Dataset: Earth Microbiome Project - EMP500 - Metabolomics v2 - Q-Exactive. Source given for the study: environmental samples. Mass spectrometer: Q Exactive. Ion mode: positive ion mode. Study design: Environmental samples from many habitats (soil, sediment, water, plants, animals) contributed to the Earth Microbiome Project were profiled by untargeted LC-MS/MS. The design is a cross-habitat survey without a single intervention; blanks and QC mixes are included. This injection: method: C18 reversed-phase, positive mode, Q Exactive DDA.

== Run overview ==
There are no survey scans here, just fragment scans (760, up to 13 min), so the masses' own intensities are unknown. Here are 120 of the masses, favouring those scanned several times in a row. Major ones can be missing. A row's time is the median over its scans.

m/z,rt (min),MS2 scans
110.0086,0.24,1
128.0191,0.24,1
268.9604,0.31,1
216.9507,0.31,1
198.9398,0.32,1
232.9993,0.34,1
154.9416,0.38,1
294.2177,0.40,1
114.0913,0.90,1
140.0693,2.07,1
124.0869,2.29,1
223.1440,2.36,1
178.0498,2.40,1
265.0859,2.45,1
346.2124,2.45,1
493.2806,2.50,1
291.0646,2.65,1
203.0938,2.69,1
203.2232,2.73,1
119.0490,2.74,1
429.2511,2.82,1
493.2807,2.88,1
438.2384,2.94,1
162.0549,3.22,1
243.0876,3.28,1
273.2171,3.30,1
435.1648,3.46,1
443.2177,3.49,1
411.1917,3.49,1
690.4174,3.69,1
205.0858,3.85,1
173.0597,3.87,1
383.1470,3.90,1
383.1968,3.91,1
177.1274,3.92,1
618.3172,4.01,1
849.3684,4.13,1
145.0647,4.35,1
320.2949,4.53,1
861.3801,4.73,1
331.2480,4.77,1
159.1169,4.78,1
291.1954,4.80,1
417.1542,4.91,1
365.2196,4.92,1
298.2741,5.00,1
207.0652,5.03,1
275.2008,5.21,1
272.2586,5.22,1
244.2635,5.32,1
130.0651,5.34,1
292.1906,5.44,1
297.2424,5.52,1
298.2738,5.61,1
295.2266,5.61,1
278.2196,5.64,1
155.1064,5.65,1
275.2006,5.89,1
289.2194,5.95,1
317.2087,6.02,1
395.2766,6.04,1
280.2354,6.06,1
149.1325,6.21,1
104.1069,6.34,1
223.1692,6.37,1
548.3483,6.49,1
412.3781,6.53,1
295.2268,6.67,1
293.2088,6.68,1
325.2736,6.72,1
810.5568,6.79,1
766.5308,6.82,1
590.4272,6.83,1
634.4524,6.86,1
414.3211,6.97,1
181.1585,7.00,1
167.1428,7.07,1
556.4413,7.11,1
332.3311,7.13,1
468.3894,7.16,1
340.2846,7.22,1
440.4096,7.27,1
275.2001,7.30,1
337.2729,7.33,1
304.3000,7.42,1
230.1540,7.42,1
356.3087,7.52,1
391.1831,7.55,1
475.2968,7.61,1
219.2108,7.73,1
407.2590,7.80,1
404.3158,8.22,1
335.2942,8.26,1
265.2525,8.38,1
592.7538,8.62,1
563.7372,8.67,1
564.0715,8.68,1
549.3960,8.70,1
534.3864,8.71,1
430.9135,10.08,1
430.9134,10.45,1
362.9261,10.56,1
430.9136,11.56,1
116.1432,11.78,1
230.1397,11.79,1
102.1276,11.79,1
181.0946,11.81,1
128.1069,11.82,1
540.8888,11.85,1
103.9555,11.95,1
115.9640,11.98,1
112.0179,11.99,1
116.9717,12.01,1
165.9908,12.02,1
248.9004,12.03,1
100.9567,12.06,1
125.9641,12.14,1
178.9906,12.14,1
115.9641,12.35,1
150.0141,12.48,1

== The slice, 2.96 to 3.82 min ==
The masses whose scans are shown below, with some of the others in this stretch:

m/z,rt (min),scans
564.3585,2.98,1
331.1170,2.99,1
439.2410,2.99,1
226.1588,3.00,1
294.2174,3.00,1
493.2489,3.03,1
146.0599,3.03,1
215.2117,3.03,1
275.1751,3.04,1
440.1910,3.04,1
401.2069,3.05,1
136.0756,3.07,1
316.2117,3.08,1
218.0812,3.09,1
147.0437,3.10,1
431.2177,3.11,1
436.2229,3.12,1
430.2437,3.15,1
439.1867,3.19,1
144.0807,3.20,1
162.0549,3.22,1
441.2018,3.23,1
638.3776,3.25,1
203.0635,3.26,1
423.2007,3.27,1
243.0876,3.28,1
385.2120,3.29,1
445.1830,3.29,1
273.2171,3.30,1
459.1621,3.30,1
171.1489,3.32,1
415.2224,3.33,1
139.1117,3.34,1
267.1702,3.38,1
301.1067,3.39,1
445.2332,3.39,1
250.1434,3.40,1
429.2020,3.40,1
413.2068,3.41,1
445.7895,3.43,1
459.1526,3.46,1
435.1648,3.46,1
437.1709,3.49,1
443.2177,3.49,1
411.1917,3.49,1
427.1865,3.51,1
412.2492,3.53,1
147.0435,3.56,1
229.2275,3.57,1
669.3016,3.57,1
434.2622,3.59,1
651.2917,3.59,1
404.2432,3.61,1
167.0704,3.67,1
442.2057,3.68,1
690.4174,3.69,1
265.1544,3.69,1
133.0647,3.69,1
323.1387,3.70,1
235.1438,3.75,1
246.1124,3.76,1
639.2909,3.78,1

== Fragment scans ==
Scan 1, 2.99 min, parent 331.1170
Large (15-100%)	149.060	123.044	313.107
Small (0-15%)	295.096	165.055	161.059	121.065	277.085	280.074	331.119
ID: Likely formula C18H18O6 ([M+H]+, ion C18H19O6+). (p = 0.99). Class: Furanoid lignans.
Candidates for C18H18O6 [M+H]+, with the chance of each:
- 3,4-bis[(3,4-dihydroxyphenyl)methyl]oxolan-2-one, O=C1OCC(Cc2ccc(O)c(O)c2)C1Cc1ccc(O)c(O)c1: 13%
- O=C1OCC(Cc2cc(O)cc(O)c2)C1Cc1cc(O)cc(O)c1 (in silico): 6%
- not listed: 81%
Peaks:
- 123.044 C7H7O2+
- 149.060 C9H9O2+
- 161.059 C10H9O2+
- 165.055 C9H9O3+
- 295.096 C18H15O4+
- 313.107 C18H17O5+
- 331.119 C18H19O6+ (precursor)

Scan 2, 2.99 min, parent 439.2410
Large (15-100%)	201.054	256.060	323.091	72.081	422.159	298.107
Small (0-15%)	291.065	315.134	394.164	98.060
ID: Best ion formula, uncertain: C25H32N3O4+. What was isolated is the M+1 isotope of that ion. (p = 0.69)

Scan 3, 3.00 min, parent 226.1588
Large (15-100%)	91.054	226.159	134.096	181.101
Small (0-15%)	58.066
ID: Ion formula C16H20N+; adduct and structure open. (p = 1.00). Class: Benzene and substituted derivatives.
Peaks:
- 91.054 C7H7+
- 134.096 C9H12N+
- 181.101 C14H13+
- 226.159 C16H20N+ (precursor)

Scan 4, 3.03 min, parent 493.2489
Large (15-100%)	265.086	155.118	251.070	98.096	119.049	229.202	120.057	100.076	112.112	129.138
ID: Small ions: 155.118 C8H15N2O+, 129.138 C7H17N2+, 112.112 C7H14N+, 100.076 C5H10NO+, 98.096 C6H12N+. Formula: undetermined. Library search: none.

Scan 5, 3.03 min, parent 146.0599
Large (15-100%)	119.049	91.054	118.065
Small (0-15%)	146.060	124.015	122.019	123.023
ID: Ion formula C9H8NO+; adduct and structure open. (p = 1.00).
Peaks:
- 91.054 C7H7+
- 118.065 C8H8N+
- 119.049 C8H7O+
- 146.060 C9H8NO+ (precursor)

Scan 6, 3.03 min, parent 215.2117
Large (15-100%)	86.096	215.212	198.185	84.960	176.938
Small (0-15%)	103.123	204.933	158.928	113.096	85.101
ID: Likely formula C12H26N2O ([M+H]+, ion C12H27N2O+). (p = 0.94).
Peaks:
- 85.101 C6H13+
- 86.096 C5H12N+
- 103.123 C5H15N2+
- 113.096 C7H13O+
- 198.185 C12H24NO+
- 215.212 C12H27N2O+ (precursor)

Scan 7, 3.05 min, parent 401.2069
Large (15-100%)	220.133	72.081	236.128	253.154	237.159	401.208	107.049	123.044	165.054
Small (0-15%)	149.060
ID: Likely formula C22H28N2O5 ([M+H]+, ion C22H29N2O5+). (p = 0.98). Class: Phenols.
Candidates for C22H28N2O5 [M+H]+, with the chance of each:
- O=C(CCc1ccc(O)cc1)NCCCCNC(=O)CCc1ccc(O)c(O)c1 (in silico): 21%
- not listed: 79%
Peaks:
- 72.081 C4H10N+
- 107.049 C7H7O+
- 123.044 C7H7O2+
- 149.060 C9H9O2+
- 165.054 C9H9O3+
- 220.133 C13H18NO2+
- 236.128 C13H18NO3+
- 237.159 C13H21N2O2+
- 253.154 C13H21N2O3+
- 401.208 C22H29N2O5+ (precursor)

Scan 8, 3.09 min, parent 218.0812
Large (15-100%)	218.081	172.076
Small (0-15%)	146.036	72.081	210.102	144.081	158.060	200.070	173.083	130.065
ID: Likely formula C12H11NO3 ([M+H]+, ion C12H12NO3+). (p = 0.97). Class: Quinolines and derivatives.
Candidates for C12H11NO3 [M+H]+, with the chance of each:
- 3-(2-oxo-1H-quinolin-4-yl)propanoic acid, O=C(O)CCc1cc(=O)[nH]c2ccccc12: 11%
- not listed: 89%
Peaks:
- 130.065 C9H8N+
- 144.081 C10H10N+
- 146.036 C9H6O2+•
- 158.060 C10H8NO+
- 172.076 C11H10NO+
- 173.083 C11H11NO+•
- 200.070 C12H10NO2+
- 218.081 C12H12NO3+ (precursor)

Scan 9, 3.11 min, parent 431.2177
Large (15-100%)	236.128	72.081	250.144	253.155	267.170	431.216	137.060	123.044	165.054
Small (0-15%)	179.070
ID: Likely formula C23H30N2O6 ([M+H]+, ion C23H31N2O6+). (p = 0.99). Class: Phenols.
Candidates for C23H30N2O6 [M+H]+, with the chance of each:
- COc1cc(CCC(=O)NCCCCNC(=O)CCc2ccc(O)c(O)c2)ccc1O (in silico): 20%
- COc1ccc(CCC(=O)NCCCCNC(=O)CCc2ccc(O)c(O)c2)cc1O (in silico): 3%
- not listed: 77%
Peaks:
- 72.081 C4H10N+
- 123.044 C7H7O2+
- 137.060 C8H9O2+
- 165.054 C9H9O3+
- 179.070 C10H11O3+
- 236.128 C13H18NO3+
- 250.144 C14H20NO3+
- 253.155 C13H21N2O3+
- 267.170 C14H23N2O3+
- 431.216 C23H31N2O6+ (precursor)

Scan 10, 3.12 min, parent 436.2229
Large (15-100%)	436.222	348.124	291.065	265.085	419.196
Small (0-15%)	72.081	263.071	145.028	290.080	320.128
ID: Likely formula C25H29N3O4 ([M+H]+, ion C25H30N3O4+). (p = 0.96).
Candidates for C25H29N3O4 [M+H]+, with the chance of each:
- Cadabicine, O=C1C=Cc2ccc(O)c(c2)Oc2ccc(cc2)C=CC(=O)NCCCNCCCCN1: 22%
- O=C1C=Cc2ccc(cc2)Oc2cc(ccc2O)C=CC(=O)NCCCNCCCCN1 (in silico): 6%
- not listed: 72%
Peaks:
- 72.081 C4H10N+
- 145.028 C9H5O2+
- 263.071 C17H11O3+
- 265.085 C17H13O3+
- 290.080 C18H12NO3+
- 291.065 C18H11O4+
- 320.128 C20H18NO3+
- 348.124 C21H18NO4+
- 419.196 C25H27N2O4+
- 436.222 C25H30N3O4+ (precursor)

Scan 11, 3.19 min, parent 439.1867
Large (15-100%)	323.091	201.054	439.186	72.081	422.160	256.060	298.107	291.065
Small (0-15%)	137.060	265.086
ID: Likely formula C24H26N2O6 ([M+H]+, ion C24H27N2O6+). (p = 0.85).
Peaks:
- 72.081 C4H10N+
- 137.060 C8H9O2+
- 201.054 C12H9O3+
- 256.060 C14H10NO4+
- 265.086 C17H13O3+
- 291.065 C18H11O4+
- 298.107 C17H16NO4+
- 323.091 C19H15O5+
- 422.160 C24H24NO6+
- 439.186 C24H27N2O6+ (precursor)

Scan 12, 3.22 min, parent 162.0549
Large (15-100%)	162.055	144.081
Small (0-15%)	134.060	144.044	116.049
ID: Likely formula C9H7NO2 ([M+H]+, ion C9H8NO2+).

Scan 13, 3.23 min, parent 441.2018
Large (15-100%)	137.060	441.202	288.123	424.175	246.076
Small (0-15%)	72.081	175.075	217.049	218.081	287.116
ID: Ion formula C24H29N2O6+; adduct and structure open. (p = 0.99).
Peaks:
- 72.081 C4H10N+
- 137.060 C8H9O2+
- 175.075 C11H11O2+
- 217.049 C12H9O4+
- 218.081 C12H12NO3+
- 246.076 C13H12NO4+
- 288.123 C16H18NO4+
- 424.175 C24H26NO6+
- 441.202 C24H29N2O6+ (precursor)

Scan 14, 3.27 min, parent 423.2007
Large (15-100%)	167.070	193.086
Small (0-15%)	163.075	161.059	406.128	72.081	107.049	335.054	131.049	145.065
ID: Tentatively 5,5'-Dimethoxysecoisolariciresinol, COc1cc(CC(CO)C(CO)Cc2cc(OC)c(O)c(OC)c2)cc(OC)c1O (C22H30O8, [M+H]+). (p = 0.53). Class: Dibenzylbutane lignans.
Candidates for C22H30O8 [M+H]+, with the chance of each:
- 5,5'-Dimethoxysecoisolariciresinol, COc1cc(CC(CO)C(CO)Cc2cc(OC)c(O)c(OC)c2)cc(OC)c1O: 53%
- COc1cc(CC(O)C(O)CC(O)CCc2cc(OC)c(O)c(OC)c2)ccc1O: 4%
- not listed: 43%
Peaks:
- 107.049 C7H7O+
- 131.049 C9H7O+
- 145.065 C10H9O+
- 161.059 C10H9O2+
- 163.075 C10H11O2+
- 167.070 C9H11O3+
- 193.086 C11H13O3+

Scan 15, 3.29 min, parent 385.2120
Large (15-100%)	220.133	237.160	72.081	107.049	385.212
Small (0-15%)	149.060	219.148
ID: Ion formula C22H29N2O4+; adduct and structure open. (p = 0.98).
Peaks:
- 72.081 C4H10N+
- 107.049 C7H7O+
- 149.060 C9H9O2+
- 219.148 C13H19N2O+
- 220.133 C13H18NO2+
- 237.160 C13H21N2O2+
- 385.212 C22H29N2O4+ (precursor)

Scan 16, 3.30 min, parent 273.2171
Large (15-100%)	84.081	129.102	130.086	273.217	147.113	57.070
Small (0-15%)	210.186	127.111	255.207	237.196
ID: Putatively Lys-C8:0 (C14H28N2O3, [M+H]+): CCCCCCCC(=O)NC(CCCCN)C(=O)O Isomers are not excluded.
Peaks:
- 57.070 C4H9+ (*CCCC)
- 84.081 C5H10N+
- 127.111 C8H15O+ (*C(=O)CCCCCCC)
- 129.102 C6H13N2O+
- 130.086 C6H12NO2+ (*C(CCCCN)C(=O)O)
- 147.113 C6H15N2O2+ (*NC(CCCCN)C(=O)O)
- 237.196 C14H25N2O+
- 255.207 C14H27N2O2+
- 273.217 C14H29N2O3+ (precursor)

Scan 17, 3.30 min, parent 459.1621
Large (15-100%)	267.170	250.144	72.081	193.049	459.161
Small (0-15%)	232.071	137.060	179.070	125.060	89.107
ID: Ion formula C22H28NaO9+; adduct and structure open. A better scan would help confirm this.

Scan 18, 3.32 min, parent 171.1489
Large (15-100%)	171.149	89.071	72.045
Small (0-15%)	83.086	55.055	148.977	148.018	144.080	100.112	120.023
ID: Likely formula C9H18N2O ([M+H]+, ion C9H19N2O+). (p = 0.89).
Candidates for C9H18N2O [M+H]+, with the chance of each:
- 3-Cyclohexyl-1,1-dimethylurea, CN(C)C(=O)NC1CCCCC1: 24%
- not listed: 76%
Peaks:
- 55.055 C4H7+
- 72.045 C3H6NO+
- 83.086 C6H11+
- 89.071 C3H9N2O+
- 171.149 C9H19N2O+ (precursor)

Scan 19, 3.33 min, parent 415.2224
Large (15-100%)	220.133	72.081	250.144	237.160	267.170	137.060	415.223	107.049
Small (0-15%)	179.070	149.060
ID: Likely formula C23H30N2O5 ([M+H]+, ion C23H31N2O5+). (p = 0.98). Class: Phenols.
Candidates for C23H30N2O5 [M+H]+, with the chance of each:
- COc1cc(CCC(=O)NCCCCNC(=O)CCc2ccc(O)cc2)ccc1O (in silico): 20%
- not listed: 80%
Peaks:
- 72.081 C4H10N+
- 107.049 C7H7O+
- 137.060 C8H9O2+
- 149.060 C9H9O2+
- 179.070 C10H11O3+
- 220.133 C13H18NO2+
- 237.160 C13H21N2O2+
- 250.144 C14H20NO3+
- 267.170 C14H23N2O3+
- 415.223 C23H31N2O5+ (precursor)

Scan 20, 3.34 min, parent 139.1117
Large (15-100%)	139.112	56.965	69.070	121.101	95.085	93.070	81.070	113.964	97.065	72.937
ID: Ion formula C9H15O+; adduct and structure open. (p = 1.00).
Candidates, with the chance of each:
- Trans,cis-2,6-Nonadienal, CCC=CCCC=CC=O as [M+H]+: 10%
- 4-Hydroxynonenal, CCCCCC(O)C=CC=O as [M+H-H2O]+: 5%
- 2-prop-2-enylcyclohexan-1-one, C=CCC1CCCCC1=O as [M+H]+: 3%
- not listed: 82%
Peaks:
- 69.070 C5H9+
- 81.070 C6H9+
- 93.070 C7H9+
- 95.085 C7H11+
- 97.065 C6H9O+
- 121.101 C9H13+
- 139.112 C9H15O+ (precursor)

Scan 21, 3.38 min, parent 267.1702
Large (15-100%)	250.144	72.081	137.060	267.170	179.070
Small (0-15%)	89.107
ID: Ion formula C14H23N2O3+; adduct and structure open. (p = 1.00). Class: Phenols.
Peaks:
- 72.081 C4H10N+
- 137.060 C8H9O2+
- 179.070 C10H11O3+
- 250.144 C14H20NO3+
- 267.170 C14H23N2O3+ (precursor)

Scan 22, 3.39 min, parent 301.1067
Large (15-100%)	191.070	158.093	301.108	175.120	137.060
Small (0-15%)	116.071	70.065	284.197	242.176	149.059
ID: Small ions: 158.093 C6H12N3O2+, 137.060 C8H9O2+, 116.071 C5H10NO2+, 70.065 C4H8N+. Formula: undetermined. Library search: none.

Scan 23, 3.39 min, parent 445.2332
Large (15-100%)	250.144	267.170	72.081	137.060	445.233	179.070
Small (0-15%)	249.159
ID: Tentatively JBIR-94, COc1cc(CCC(=O)NCCCCNC(=O)CCc2ccc(O)c(OC)c2)ccc1O (C24H32N2O6, [M+H]+). (p = 0.70). Class: Phenols.
Candidates for C24H32N2O6 [M+H]+, with the chance of each:
- JBIR-94, COc1cc(CCC(=O)NCCCCNC(=O)CCc2ccc(O)c(OC)c2)ccc1O: 70%
- not listed: 30%
Peaks:
- 72.081 C4H10N+
- 137.060 C8H9O2+
- 179.070 C10H11O3+
- 249.159 C14H21N2O2+
- 250.144 C14H20NO3+
- 267.170 C14H23N2O3+
- 445.233 C24H33N2O6+ (precursor)

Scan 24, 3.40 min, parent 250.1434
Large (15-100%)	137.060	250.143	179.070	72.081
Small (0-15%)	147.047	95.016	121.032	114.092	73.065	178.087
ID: Ion formula C14H20NO3+; adduct and structure open. (p = 0.99). Class: Phenols.
Peaks:
- 72.081 C4H10N+
- 137.060 C8H9O2+
- 179.070 C10H11O3+
- 250.143 C14H20NO3+ (precursor)

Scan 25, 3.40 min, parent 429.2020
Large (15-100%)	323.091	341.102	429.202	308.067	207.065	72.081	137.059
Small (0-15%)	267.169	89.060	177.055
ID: Best ion formula, uncertain: C23H29N2O6+. This ion alone may not settle the call. (p = 0.74).
Peaks:
- 72.081 C4H10N+
- 137.059 C8H9O2+
- 177.055 C10H9O3+
- 207.065 C11H11O4+
- 267.169 C14H23N2O3+
- 341.102 C19H17O6+
- 429.202 C23H29N2O6+ (precursor)

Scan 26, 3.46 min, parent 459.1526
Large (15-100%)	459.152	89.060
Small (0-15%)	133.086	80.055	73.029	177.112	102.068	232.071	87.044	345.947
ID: Likely formula C24H24N2O6 ([M+Na]+, ion C24H24N2NaO6+). This ion alone may not settle the call. (p = 0.82).
Peaks:
- 73.029 C3H5O2+
- 87.044 C4H7O2+
- 459.152 C24H24N2NaO6+ (precursor)

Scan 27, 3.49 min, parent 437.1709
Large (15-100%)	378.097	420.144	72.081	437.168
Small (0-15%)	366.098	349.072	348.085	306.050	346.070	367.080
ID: Elutes with scan 26, and the two masses fit one molecule, C24H24N2O6, as [M+Na]+ there and [M+H]+ here. Without that clue: Neutral losses: NH3 to 420.144, C3H9N to 378.097. Candidate ion formulas, none certain: C24H25N2O6+ 0.73; C19H30N2NaO6S+ 0.11; C22H27ClN4NaO2+ 0.10. Under C24H25N2O6+: fragments: 420.144 C24H22NO6+, 378.097 C21H16NO6+, 366.098 C20H16NO6+, 72.081 C4H10N+. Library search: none.

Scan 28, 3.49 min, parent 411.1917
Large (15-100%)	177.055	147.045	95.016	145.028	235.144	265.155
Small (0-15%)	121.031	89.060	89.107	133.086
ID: Tentatively COc1cc(C=CC(=O)NCCCCNC(=O)C=Cc2ccc(O)cc2)ccc1O (C23H26N2O5, [M+H]+). (p = 0.70). Class: Cinnamic acids and derivatives.
Candidates for C23H26N2O5 [M+H]+, with the chance of each:
- COc1cc(C=CC(=O)NCCCCNC(=O)C=Cc2ccc(O)cc2)ccc1O: 70%
- Coumaroyl feruloylputrescine, COc1cc(C=CC(=O)N(CCCCN)C(=O)C=Cc2ccc(O)cc2)ccc1O: 4%
- not listed: 26%
Peaks:
- 89.107 C4H13N2+
- 145.028 C9H5O2+
- 177.055 C10H9O3+
- 235.144 C13H19N2O2+
- 265.155 C14H21N2O3+

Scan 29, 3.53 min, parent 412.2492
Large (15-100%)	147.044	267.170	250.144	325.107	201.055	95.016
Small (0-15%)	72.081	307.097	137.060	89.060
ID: Small ions: 137.060 C8H9O2+, 89.060 C4H9O2+, 72.081 C4H10N+. Formula: undetermined. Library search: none.

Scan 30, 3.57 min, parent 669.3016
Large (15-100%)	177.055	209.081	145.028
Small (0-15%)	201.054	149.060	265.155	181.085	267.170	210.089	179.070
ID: Best ion formula, uncertain: C35H45N2O11+. (p = 0.78).
Peaks:
- 145.028 C9H5O2+
- 149.060 C9H9O2+
- 177.055 C10H9O3+
- 179.070 C10H11O3+
- 181.085 C10H13O3+
- 201.054 C12H9O3+
- 209.081 C11H13O4+
- 265.155 C14H21N2O3+
- 267.170 C14H23N2O3+

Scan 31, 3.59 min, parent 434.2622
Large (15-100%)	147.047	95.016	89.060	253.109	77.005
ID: Best ion formula, uncertain: C21H37N3NaO5+. This ion alone may not settle the call. Much of the strong signal is not assigned to this ion.

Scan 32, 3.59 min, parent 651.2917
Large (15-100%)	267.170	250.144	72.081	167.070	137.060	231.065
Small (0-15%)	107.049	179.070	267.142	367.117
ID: Best ion formula, uncertain: C35H43N2O10+. (p = 0.69).
Peaks:
- 72.081 C4H10N+
- 107.049 C7H7O+
- 137.060 C8H9O2+
- 167.070 C9H11O3+
- 179.070 C10H11O3+
- 231.065 C13H11O4+
- 250.144 C14H20NO3+
- 267.170 C14H23N2O3+
- 367.117 C21H19O6+

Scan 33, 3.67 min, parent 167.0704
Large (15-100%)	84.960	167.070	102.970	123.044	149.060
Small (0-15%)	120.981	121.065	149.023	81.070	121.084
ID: Ion formula C9H11O3+; adduct and structure open. A better scan would help confirm this. Much of the strong signal is not assigned to this ion.

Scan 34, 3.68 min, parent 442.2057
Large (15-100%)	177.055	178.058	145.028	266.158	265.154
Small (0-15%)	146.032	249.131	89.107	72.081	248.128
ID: [M+H]+ of C24H28N2O6, probably Diferuloyl putrescine, COc1cc(C=CC(=O)NCCCCNC(=O)C=Cc2ccc(O)c(OC)c2)ccc1O. What was isolated is the M+1 isotope of that ion. (p = 0.75)

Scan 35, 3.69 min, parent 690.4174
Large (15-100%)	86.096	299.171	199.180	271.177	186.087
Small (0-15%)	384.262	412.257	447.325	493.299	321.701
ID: Small ions: 86.096 C5H12N+. Formula: undetermined. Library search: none.

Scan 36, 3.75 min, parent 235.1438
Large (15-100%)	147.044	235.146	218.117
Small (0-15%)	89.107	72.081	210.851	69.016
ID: Likely Coumaroyl putrescin, NCCCCNC(=O)C=Cc1ccc(O)cc1 or a close isomer (C13H18N2O2, [M+H]+). (p = 0.83). Class: Cinnamic acids and derivatives.
Candidates for C13H18N2O2 [M+H]+, with the chance of each:
- Coumaroyl putrescin, NCCCCNC(=O)C=Cc1ccc(O)cc1: 45%
- not listed: 55%
Peaks:
- 72.081 C4H10N+
- 89.107 C4H13N2+
- 147.044 C9H7O2+
- 218.117 C13H16NO2+
- 235.146 C13H19N2O2+ (precursor)

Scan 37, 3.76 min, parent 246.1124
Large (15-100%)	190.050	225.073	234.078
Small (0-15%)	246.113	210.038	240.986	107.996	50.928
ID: Best ion formula, uncertain: C14H16NO3+. (p = 0.87).
Peaks:
- 190.050 C10H8NO3+
- 246.113 C14H16NO3+ (precursor)

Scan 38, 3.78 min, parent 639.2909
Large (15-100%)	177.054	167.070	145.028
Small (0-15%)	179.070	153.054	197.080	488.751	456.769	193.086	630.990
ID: Best ion formula, uncertain: C34H43N2O10+. (p = 0.67).
Peaks:
- 145.028 C9H5O2+
- 153.054 C8H9O3+
- 167.070 C9H11O3+
- 177.054 C10H9O3+
- 179.070 C10H11O3+
- 193.086 C11H13O3+
- 197.080 C10H13O4+

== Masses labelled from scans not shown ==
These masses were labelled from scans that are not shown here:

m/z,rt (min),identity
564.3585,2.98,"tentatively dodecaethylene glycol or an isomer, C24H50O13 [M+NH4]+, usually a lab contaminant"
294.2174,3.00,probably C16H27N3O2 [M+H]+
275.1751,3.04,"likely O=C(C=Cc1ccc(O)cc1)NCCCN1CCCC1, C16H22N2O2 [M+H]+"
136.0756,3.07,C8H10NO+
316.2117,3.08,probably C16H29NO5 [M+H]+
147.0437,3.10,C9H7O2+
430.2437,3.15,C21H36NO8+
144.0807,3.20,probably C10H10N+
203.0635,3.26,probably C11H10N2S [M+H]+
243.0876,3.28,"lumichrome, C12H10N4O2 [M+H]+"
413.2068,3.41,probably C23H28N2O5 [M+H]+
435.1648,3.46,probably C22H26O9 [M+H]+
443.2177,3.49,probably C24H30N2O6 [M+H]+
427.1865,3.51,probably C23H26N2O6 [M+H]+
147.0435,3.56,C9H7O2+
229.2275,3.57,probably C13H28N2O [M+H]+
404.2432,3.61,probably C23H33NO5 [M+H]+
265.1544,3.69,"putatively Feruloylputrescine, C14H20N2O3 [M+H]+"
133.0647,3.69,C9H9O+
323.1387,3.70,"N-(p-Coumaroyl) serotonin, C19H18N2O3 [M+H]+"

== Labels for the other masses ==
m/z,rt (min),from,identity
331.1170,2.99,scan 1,probably C18H18O6 [M+H]+
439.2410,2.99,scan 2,perhaps an isotope peak of C25H32N3O4+
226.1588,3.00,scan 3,C16H20N+
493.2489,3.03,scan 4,unassigned
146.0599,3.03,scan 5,C9H8NO+
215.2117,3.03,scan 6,probably C12H26N2O [M+H]+
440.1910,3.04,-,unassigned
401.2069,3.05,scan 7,probably C22H28N2O5 [M+H]+
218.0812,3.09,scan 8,probably C12H11NO3 [M+H]+
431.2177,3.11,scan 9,probably C23H30N2O6 [M+H]+
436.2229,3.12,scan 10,probably C25H29N3O4 [M+H]+
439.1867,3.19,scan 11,probably C24H26N2O6 [M+H]+
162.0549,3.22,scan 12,probably C9H7NO2 [M+H]+
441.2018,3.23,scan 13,C24H29N2O6+
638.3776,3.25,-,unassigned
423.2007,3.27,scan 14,"tentatively 5,5'-Dimethoxysecoisolariciresinol, C22H30O8 [M+H]+"
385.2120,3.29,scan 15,C22H29N2O4+
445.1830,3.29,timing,"probably [M+Na]+ of the molecule that gives 423.2007 (tentatively 5,5'-Dimethoxysecoisolariciresinol)"
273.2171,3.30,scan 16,"putatively Lys-C8:0, C14H28N2O3 [M+H]+"
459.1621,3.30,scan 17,probably C22H28NaO9+
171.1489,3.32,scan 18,probably C9H18N2O [M+H]+
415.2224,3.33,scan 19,probably C23H30N2O5 [M+H]+
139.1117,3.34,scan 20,C9H15O+
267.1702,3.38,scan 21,C14H23N2O3+
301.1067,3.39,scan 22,unassigned
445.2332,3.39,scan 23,"tentatively JBIR-94, C24H32N2O6 [M+H]+"
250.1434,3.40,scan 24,C14H20NO3+
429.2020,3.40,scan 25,tentatively C23H29N2O6+
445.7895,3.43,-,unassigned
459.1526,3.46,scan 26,probably C24H24N2O6 [M+Na]+
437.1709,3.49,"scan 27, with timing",probably [M+H]+ of the molecule that gives 459.1526 (C24H24N2O6)
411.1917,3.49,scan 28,"tentatively COc1cc(C=CC(=O)NCCCCNC(=O)C=Cc2ccc(O)cc2)ccc1O, C23H26N2O5 [M+H]+"
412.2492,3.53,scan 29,unassigned
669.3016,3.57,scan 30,tentatively C35H45N2O11+
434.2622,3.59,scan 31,tentatively C21H37N3NaO5+ (the spectrum may be mixed)
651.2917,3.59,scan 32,tentatively C35H43N2O10+
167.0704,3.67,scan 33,probably C9H11O3+ (the spectrum may be mixed)
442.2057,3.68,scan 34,perhaps an isotope peak of C24H29N2O6+
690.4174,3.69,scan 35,unassigned
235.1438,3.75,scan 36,"likely Coumaroyl putrescin or an isomer, C13H18N2O2 [M+H]+"
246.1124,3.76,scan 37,tentatively C14H16NO3+
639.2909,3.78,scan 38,tentatively C34H43N2O10+

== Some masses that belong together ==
- At 3.27 min, 2 masses probably come from one molecule, tentatively 5,5'-Dimethoxysecoisolariciresinol (C22H30O8): 423.2007 [M+H]+ and 445.1830 [M+Na]+.
- At 3.46 min, 2 masses probably come from one molecule, C24H24N2O6: 459.1526 [M+Na]+ and 437.1709 [M+H]+.